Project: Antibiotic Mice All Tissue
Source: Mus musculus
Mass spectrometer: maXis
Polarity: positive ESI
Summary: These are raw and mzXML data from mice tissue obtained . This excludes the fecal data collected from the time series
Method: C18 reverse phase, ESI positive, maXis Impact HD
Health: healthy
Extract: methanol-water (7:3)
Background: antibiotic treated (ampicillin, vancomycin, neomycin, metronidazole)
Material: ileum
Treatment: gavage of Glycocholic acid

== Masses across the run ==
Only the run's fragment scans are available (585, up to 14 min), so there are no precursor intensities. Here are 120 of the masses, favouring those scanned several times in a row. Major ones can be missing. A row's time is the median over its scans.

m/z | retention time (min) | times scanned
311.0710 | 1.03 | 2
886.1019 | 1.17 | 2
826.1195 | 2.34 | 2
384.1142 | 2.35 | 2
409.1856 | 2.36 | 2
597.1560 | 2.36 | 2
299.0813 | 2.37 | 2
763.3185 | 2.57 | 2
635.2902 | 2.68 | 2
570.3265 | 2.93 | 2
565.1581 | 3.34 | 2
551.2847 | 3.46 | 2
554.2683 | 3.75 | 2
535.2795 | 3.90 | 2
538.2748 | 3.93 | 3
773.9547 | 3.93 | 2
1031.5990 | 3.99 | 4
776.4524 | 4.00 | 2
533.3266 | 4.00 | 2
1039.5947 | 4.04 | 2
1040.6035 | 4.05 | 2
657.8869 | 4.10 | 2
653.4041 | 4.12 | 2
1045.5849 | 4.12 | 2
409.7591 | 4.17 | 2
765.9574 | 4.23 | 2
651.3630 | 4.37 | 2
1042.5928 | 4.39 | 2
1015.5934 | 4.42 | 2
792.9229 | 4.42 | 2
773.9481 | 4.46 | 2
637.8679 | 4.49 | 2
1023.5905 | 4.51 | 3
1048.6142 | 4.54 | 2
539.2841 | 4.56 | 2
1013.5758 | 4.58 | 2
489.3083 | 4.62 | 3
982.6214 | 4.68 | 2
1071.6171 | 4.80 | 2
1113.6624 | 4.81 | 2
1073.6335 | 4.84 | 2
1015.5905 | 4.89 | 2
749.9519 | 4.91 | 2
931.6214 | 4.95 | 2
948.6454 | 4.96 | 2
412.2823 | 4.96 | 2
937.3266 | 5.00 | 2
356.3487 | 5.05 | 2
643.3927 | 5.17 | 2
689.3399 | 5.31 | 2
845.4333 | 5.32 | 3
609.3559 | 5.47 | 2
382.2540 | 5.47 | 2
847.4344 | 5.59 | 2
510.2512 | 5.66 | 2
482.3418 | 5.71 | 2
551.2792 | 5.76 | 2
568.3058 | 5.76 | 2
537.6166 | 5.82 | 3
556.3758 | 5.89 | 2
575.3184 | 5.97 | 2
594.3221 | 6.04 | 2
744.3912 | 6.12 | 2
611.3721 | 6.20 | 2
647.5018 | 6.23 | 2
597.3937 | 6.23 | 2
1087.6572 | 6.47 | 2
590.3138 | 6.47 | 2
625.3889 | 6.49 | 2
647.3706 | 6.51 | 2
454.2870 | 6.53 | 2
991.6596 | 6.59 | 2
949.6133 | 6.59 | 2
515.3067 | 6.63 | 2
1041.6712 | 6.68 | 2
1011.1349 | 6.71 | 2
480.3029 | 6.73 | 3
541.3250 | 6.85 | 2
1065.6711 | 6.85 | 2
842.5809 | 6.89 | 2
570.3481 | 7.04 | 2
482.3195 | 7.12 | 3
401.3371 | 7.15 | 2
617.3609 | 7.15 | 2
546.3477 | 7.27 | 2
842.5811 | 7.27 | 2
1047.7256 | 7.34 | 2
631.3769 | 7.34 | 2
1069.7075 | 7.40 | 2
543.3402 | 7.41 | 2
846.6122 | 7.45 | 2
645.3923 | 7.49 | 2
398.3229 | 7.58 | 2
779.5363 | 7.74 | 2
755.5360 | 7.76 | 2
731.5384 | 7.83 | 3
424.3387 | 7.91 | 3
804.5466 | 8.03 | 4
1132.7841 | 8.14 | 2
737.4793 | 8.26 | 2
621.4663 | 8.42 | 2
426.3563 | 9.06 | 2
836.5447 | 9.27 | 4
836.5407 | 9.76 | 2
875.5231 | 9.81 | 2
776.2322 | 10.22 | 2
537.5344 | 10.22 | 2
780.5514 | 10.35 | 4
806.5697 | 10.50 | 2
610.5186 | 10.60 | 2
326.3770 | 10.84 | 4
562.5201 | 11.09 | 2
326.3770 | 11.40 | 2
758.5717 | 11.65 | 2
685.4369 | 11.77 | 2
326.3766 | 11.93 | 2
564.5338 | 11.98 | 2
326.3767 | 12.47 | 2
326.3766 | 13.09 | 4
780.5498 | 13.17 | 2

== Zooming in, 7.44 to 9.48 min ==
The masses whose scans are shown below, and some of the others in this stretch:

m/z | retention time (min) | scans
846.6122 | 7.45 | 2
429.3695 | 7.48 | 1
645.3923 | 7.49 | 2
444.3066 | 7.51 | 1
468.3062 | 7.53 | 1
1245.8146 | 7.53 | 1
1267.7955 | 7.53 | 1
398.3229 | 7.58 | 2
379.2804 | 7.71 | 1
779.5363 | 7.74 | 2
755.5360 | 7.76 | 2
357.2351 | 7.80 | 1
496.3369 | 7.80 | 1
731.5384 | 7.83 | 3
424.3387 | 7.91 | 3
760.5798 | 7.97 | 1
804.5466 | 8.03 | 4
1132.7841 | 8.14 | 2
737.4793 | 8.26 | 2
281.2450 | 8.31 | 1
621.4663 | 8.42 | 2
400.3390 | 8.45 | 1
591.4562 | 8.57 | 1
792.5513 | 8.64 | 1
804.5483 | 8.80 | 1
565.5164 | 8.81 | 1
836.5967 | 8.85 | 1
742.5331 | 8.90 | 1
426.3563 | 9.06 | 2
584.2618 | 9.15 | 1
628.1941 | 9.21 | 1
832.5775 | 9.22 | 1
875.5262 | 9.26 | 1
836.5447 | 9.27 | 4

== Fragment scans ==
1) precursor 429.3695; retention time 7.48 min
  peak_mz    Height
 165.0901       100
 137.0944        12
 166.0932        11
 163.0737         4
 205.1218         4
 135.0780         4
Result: C29H49O2+; most likely C29H48O2 as [M+H]+. No structure assigned. (p = 0.83). Class: Prenol lipids.
Assigned peaks:
- 165.0901 = C10H13O2+
- 163.0737 = C10H11O2+
- 137.0944 = C9H13O+
Structure candidates for C29H48O2 [M+H]+, most likely first:
- Cc1c(C)c2c(c(C)c1O)CCC(C)(C=CCC(C)CCCC(C)CCCC(C)C)O2 (0.19)
- Cc1c(C)c2c(c(C)c1O)CCC(C)(CCCC(C)CCCC(C)CCC1CC1C)O2 (0.05)
- C=C(C)C(CCC(C)CCCC(C)C)CCC1(C)CCc2c(C)c(O)c(C)c(C)c2O1 (0.04)
- CCCCCCCCCCCCCC=CCC1(C)CCc2c(C)c(O)c(C)c(C)c2O1 (0.03)
- none of these (0.69)

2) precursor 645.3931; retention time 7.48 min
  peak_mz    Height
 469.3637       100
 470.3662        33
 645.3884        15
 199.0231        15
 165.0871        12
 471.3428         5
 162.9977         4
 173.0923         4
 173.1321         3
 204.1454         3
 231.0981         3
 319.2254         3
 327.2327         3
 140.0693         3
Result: C35H58NaO9+; most likely C35H58O9 as [M+Na]+. No structure assigned. (p = 0.94).
Assigned peaks:
- 469.3637 = C29H50NaO3+
- 165.0871 = C8H14NaO2+

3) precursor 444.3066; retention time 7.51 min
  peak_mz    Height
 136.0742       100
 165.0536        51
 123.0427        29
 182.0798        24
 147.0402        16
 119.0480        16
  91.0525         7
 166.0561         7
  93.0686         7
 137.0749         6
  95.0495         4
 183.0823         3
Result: Tentatively the lipid FA 18:2 amide of tyrosine (C27H41NO4, [M+H]+). (p = 0.59).
Assigned peaks:
- 182.0798 = C9H12NO3+
- 165.0536 = C9H9O3+
- 136.0742 = C8H10NO+
- 123.0427 = C7H7O2+
- 119.0480 = C8H7O+
- 93.0686 = C7H9+
- 91.0525 = C7H7+

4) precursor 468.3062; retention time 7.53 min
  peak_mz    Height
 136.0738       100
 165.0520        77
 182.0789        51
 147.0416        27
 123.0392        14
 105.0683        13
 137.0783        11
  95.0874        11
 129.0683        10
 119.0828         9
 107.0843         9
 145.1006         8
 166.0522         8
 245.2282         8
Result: Tentatively the lipid FA 20:4 amide of tyrosine (C29H41NO4, [M+H]+). A better scan would help confirm this. (p = 0.63).
Assigned peaks:
- 245.2282 = C18H29+
- 182.0789 = C9H12NO3+
- 145.1006 = C11H13+
- 136.0738 = C8H10NO+
- 129.0683 = C10H9+
- 107.0843 = C8H11+
- 105.0683 = C8H9+

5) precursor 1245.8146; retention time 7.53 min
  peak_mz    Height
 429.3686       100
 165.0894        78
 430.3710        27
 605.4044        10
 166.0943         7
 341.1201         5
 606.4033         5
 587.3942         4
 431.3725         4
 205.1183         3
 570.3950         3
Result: Tentative composition C70H117O18+. (p = 0.77).
Assigned peaks:
- 429.3686 = C29H49O2+
- 165.0894 = C10H13O2+

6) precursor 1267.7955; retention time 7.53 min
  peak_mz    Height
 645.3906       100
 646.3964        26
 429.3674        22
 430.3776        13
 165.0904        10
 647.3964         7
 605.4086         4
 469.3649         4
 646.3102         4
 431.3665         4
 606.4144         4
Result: Appears at about the same time as scan 2, and the two masses fit one molecule, C35H58O9, as [M+Na]+ there and [2M+Na]+ here. So this ion is probably C70H116NaO18+.

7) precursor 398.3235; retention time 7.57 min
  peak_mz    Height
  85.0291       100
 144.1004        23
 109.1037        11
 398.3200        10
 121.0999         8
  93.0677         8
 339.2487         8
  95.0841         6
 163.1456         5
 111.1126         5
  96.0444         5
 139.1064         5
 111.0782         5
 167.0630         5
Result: Tentative composition C23H44NO4+. A better scan would help confirm this. (p = 0.76).
Assigned peaks:
- 339.2487 = C20H35O4+
- 144.1004 = C7H14NO2+
- 121.0999 = C9H13+
- 96.0444 = C5H6NO+
- 95.0841 = C7H11+
- 85.0291 = C4H5O2+

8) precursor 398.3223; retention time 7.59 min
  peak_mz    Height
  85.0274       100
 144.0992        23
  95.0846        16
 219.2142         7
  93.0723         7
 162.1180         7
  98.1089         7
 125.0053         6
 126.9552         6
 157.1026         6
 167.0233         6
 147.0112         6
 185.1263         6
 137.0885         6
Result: Tentative composition C23H44NO4+. (p = 0.54).
Assigned peaks:
- 157.1026 = C12H13+
- 95.0846 = C7H11+
- 85.0274 = C4H5O2+

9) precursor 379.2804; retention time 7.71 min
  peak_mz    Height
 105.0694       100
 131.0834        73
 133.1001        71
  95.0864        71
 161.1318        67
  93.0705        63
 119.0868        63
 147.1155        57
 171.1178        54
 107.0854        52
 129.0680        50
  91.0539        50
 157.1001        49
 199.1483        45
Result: Tentatively the lipid MG 20:4 (C23H38O4, [M+H]+). A better scan would help confirm this. (p = 0.53).
Assigned peaks:
- 199.1483 = C15H19+
- 171.1178 = C13H15+
- 161.1318 = C12H17+
- 157.1001 = C12H13+
- 147.1155 = C11H15+
- 133.1001 = C10H13+
- 129.0680 = C10H9+
- 119.0868 = C9H11+
- 107.0854 = C8H11+
- 105.0694 = C8H9+
- 95.0864 = C7H11+
- 93.0705 = C7H9+
- 91.0539 = C7H7+

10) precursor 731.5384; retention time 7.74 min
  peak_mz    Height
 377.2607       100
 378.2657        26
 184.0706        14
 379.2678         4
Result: Composition C42H76NaO8+; not identified further. Much of the strong signal is not assigned to this ion.

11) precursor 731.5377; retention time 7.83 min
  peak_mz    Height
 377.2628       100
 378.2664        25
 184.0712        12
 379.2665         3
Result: Composition C42H76NaO8+; not identified further. (p = 0.94).
Assigned peaks:
- 377.2628 = C21H38NaO4+

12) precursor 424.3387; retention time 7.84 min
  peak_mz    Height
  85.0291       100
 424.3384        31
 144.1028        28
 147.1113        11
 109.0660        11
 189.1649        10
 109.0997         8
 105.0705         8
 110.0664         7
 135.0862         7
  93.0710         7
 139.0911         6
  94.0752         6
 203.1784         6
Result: Composition C25H46NO4+; not identified further. (p = 0.92).
Assigned peaks:
- 424.3384 = C25H46NO4+ precursor
- 203.1784 = C15H23+
- 189.1649 = C14H21+
- 144.1028 = C7H14NO2+
- 109.0997 = C8H13+
- 109.0660 = C7H9O+
- 105.0705 = C8H9+
- 93.0710 = C7H9+
- 85.0291 = C4H5O2+

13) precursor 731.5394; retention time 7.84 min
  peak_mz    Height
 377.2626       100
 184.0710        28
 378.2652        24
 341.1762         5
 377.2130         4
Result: Composition C42H76NaO8+; not identified further. (p = 0.94).
Assigned peaks:
- 377.2626 = C21H38NaO4+
- 341.1762 = C21H25O4+

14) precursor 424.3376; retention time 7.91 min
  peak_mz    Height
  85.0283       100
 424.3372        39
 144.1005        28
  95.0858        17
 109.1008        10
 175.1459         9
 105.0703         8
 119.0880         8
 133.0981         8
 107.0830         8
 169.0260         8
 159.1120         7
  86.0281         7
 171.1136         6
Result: Composition C25H46NO4+; not identified further. A better scan would help confirm this. (p = 0.90).
Assigned peaks:
- 424.3372 = C25H46NO4+ precursor
- 175.1459 = C13H19+
- 144.1005 = C7H14NO2+
- 109.1008 = C8H13+
- 105.0703 = C8H9+
- 95.0858 = C7H11+
- 85.0283 = C4H5O2+

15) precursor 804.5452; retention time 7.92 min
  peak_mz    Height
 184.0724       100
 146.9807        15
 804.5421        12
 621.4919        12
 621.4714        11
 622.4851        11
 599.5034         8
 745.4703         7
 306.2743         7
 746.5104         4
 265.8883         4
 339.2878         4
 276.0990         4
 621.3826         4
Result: C46H79NO8P+; most likely C46H78NO8P as [M+H]+. No structure assigned. (p = 0.76). Class: Glycerophospholipids.
Assigned peaks:
- 746.5104 = C43H73NO7P+
- 599.5034 = C39H67O4+
- 184.0724 = C5H15NO4P+

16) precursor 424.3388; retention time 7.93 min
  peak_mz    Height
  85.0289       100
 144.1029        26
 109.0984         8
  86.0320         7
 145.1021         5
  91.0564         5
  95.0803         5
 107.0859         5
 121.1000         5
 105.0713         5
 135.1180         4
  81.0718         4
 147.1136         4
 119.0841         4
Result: Probably CAR 18:2, C25H46NO4, as [M]+. (p = 0.89).
Assigned peaks:
- 145.1021 = C11H13+
- 144.1029 = C7H14NO2+
- 135.1180 = C10H15+
- 121.1000 = C9H13+
- 107.0859 = C8H11+
- 105.0713 = C8H9+
- 85.0289 = C4H5O2+

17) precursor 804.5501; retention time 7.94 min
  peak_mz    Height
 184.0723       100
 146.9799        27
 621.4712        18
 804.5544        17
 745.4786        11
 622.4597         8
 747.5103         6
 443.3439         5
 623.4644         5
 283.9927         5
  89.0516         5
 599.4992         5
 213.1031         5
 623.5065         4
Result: C46H79NO8P+; most likely C46H78NO8P as [M+H]+. No structure assigned. (p = 0.75). Class: Glycerophospholipids.
Assigned peaks:
- 804.5544 = C46H79NO8P+ precursor
- 745.4786 = C43H70O8P+
- 283.9927 = C10H7NO7P+
- 184.0723 = C5H15NO4P+

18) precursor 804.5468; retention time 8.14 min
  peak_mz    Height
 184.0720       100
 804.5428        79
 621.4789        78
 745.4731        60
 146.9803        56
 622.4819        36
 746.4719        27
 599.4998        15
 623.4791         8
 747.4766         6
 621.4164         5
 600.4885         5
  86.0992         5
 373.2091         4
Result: Composition C44H80NNaO8P+; not identified further. (p = 0.98). Class: Glycerophospholipids.
Assigned peaks:
- 804.5428 = C44H80NNaO8P+ precursor
- 746.4719 = C40H70NNaO8P+
- 745.4731 = C41H71NaO8P+
- 146.9803 = C2H5NaO4P+

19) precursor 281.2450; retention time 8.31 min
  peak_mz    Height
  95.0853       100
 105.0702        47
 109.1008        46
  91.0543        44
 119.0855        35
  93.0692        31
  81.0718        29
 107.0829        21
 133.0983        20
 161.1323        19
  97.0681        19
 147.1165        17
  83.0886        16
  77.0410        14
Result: Tentatively the lipid FA 18:2 (C18H32O2, [M+H]+). (p = 0.56).
Assigned peaks:
- 147.1165 = C11H15+
- 119.0855 = C9H11+
- 109.1008 = C8H13+
- 105.0702 = C8H9+
- 95.0853 = C7H11+
- 93.0692 = C7H9+
- 91.0543 = C7H7+

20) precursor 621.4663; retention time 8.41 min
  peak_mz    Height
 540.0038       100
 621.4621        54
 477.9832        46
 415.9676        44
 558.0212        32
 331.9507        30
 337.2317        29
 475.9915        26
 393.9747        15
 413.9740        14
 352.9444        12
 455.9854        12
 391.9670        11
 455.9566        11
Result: Tentative composition C35H66NaO7+. A better scan would help confirm this. Much of the strong signal is not assigned to this ion.

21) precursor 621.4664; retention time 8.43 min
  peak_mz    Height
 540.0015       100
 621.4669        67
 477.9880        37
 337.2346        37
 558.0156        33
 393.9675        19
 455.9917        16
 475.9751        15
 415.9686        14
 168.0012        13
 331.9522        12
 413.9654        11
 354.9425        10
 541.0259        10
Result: Tentative composition C35H66NaO7+. A better scan would help confirm this. Much of the strong signal is not assigned to this ion.

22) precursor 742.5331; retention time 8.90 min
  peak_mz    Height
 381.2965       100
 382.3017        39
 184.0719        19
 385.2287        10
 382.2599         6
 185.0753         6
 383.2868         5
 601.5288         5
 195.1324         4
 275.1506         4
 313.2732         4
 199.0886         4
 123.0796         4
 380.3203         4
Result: Tentative composition C41H77NO8P+. (p = 0.52).
Assigned peaks:
- 601.5288 = C36H74O4P+
- 382.2599 = C21H36NO5+
- 381.2965 = C23H41O4+
- 313.2732 = C19H37O3+
- 184.0719 = C5H15NO4P+

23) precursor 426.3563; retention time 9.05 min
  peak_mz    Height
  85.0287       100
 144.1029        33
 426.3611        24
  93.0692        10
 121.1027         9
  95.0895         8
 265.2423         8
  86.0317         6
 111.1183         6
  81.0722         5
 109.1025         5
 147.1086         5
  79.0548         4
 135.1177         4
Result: Composition C25H48NO4+; not identified further. (p = 1.00). Class: Fatty Acyls.
Assigned peaks:
- 426.3611 = C25H48NO4+ precursor
- 144.1029 = C7H14NO2+
- 135.1177 = C10H15+
- 121.1027 = C9H13+
- 111.1183 = C8H15+
- 109.1025 = C8H13+
- 93.0692 = C7H9+
- 85.0287 = C4H5O2+
- 79.0548 = C6H7+

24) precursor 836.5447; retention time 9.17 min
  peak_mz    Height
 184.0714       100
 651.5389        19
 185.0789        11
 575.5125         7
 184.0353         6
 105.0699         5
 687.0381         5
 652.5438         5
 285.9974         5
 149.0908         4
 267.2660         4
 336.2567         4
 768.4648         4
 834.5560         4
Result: C46H79NO10P+; most likely C46H78NO10P as [M+H]+. No structure assigned. (p = 0.84). Class: Glycerophospholipids.
Assigned peaks:
- 185.0789 = C9H13O4+
- 184.0714 = C5H15NO4P+
- 184.0353 = C4H11NO5P+
- 105.0699 = C8H9+

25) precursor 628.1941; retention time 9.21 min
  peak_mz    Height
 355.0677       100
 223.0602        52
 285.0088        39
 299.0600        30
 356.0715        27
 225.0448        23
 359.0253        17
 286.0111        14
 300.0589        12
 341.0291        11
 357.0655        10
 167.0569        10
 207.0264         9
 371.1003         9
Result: Likely siloxane background ion. (p = 0.95)

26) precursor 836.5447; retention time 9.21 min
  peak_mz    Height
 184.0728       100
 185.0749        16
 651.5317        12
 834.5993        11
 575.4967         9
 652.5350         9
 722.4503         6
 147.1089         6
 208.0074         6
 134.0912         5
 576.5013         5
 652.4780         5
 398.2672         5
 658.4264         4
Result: C46H79NO10P+; most likely C46H78NO10P as [M+H]+. No structure assigned. (p = 0.91). Class: Glycerophospholipids.
Assigned peaks:
- 722.4503 = C43H65NO6P+
- 576.5013 = C36H66NO4+
- 184.0728 = C5H15NO4P+

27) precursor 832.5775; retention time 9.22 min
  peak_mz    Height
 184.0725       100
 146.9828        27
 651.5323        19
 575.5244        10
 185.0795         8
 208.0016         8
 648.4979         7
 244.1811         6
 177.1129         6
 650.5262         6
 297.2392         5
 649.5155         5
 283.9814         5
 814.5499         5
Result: Tentatively the lipid PC 40:7 (C48H82NO8P, [M+H]+). (p = 0.56).
Assigned peaks:
- 297.2392 = C18H33O3+
- 185.0795 = C9H13O4+
- 184.0725 = C5H15NO4P+
- 146.9828 = C4H4O4P+

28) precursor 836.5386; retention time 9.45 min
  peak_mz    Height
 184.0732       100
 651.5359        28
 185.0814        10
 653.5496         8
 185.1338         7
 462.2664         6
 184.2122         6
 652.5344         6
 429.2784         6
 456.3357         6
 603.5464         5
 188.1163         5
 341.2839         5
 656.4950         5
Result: Probably PS 40:6, C46H78NO10P, as [M+H]+. (p = 0.73).
Assigned peaks:
- 653.5496 = C43H73O4+
- 341.2839 = C24H37O+
- 185.1338 = C14H17+
- 185.0814 = C9H13O4+
- 184.0732 = C5H15NO4P+

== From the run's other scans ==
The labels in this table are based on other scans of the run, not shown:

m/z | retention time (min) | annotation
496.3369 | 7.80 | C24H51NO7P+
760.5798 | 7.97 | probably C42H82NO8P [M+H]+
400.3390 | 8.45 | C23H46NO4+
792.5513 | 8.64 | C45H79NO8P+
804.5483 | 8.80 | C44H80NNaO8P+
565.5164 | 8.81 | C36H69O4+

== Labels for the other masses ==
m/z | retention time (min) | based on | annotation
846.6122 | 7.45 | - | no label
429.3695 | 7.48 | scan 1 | probably C29H48O2 [M+H]+
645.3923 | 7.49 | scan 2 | probably C35H58O9 [M+Na]+
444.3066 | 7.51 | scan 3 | tentatively FA 18:2 amide of tyrosine, C27H41NO4 [M+H]+
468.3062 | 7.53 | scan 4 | tentatively FA 20:4 amide of tyrosine, C29H41NO4 [M+H]+
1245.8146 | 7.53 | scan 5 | tentatively C70H117O18+
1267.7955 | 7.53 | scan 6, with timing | probably [2M+Na]+ of the molecule that gives 645.3923 (C35H58O9)
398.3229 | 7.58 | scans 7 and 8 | tentatively C23H44NO4+
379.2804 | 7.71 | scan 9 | tentatively MG 20:4, C23H38O4 [M+H]+
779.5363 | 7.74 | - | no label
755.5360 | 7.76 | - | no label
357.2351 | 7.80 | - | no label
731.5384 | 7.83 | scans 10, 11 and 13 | probably C42H76NaO8+ (the spectrum may be mixed)
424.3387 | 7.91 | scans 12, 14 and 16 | likely CAR 18:2, C25H46NO4 [M]+
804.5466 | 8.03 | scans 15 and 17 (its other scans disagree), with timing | probably C46H78NO8P [M+H]+, though it may just be [M+2Na-H]+ of the molecule that gives 760.5798 (C42H82NO8P)
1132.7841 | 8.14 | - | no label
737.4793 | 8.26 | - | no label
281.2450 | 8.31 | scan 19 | tentatively FA 18:2, C18H32O2 [M+H]+
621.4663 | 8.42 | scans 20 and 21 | tentatively C35H66NaO7+ (the spectrum may be mixed)
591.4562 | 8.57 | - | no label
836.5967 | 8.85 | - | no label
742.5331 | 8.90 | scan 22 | tentatively C41H77NO8P+
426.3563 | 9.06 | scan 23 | C25H48NO4+
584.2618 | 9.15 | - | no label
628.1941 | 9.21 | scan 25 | probably a siloxane background ion
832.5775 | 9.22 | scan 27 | tentatively PC 40:7, C48H82NO8P [M+H]+
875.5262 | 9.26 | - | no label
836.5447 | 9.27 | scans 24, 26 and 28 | likely PS 40:6, C46H78NO10P [M+H]+

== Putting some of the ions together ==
- At 7.49 min, 2 masses probably come from one molecule, C35H58O9: 645.3923 [M+Na]+ and 1267.7955 [2M+Na]+.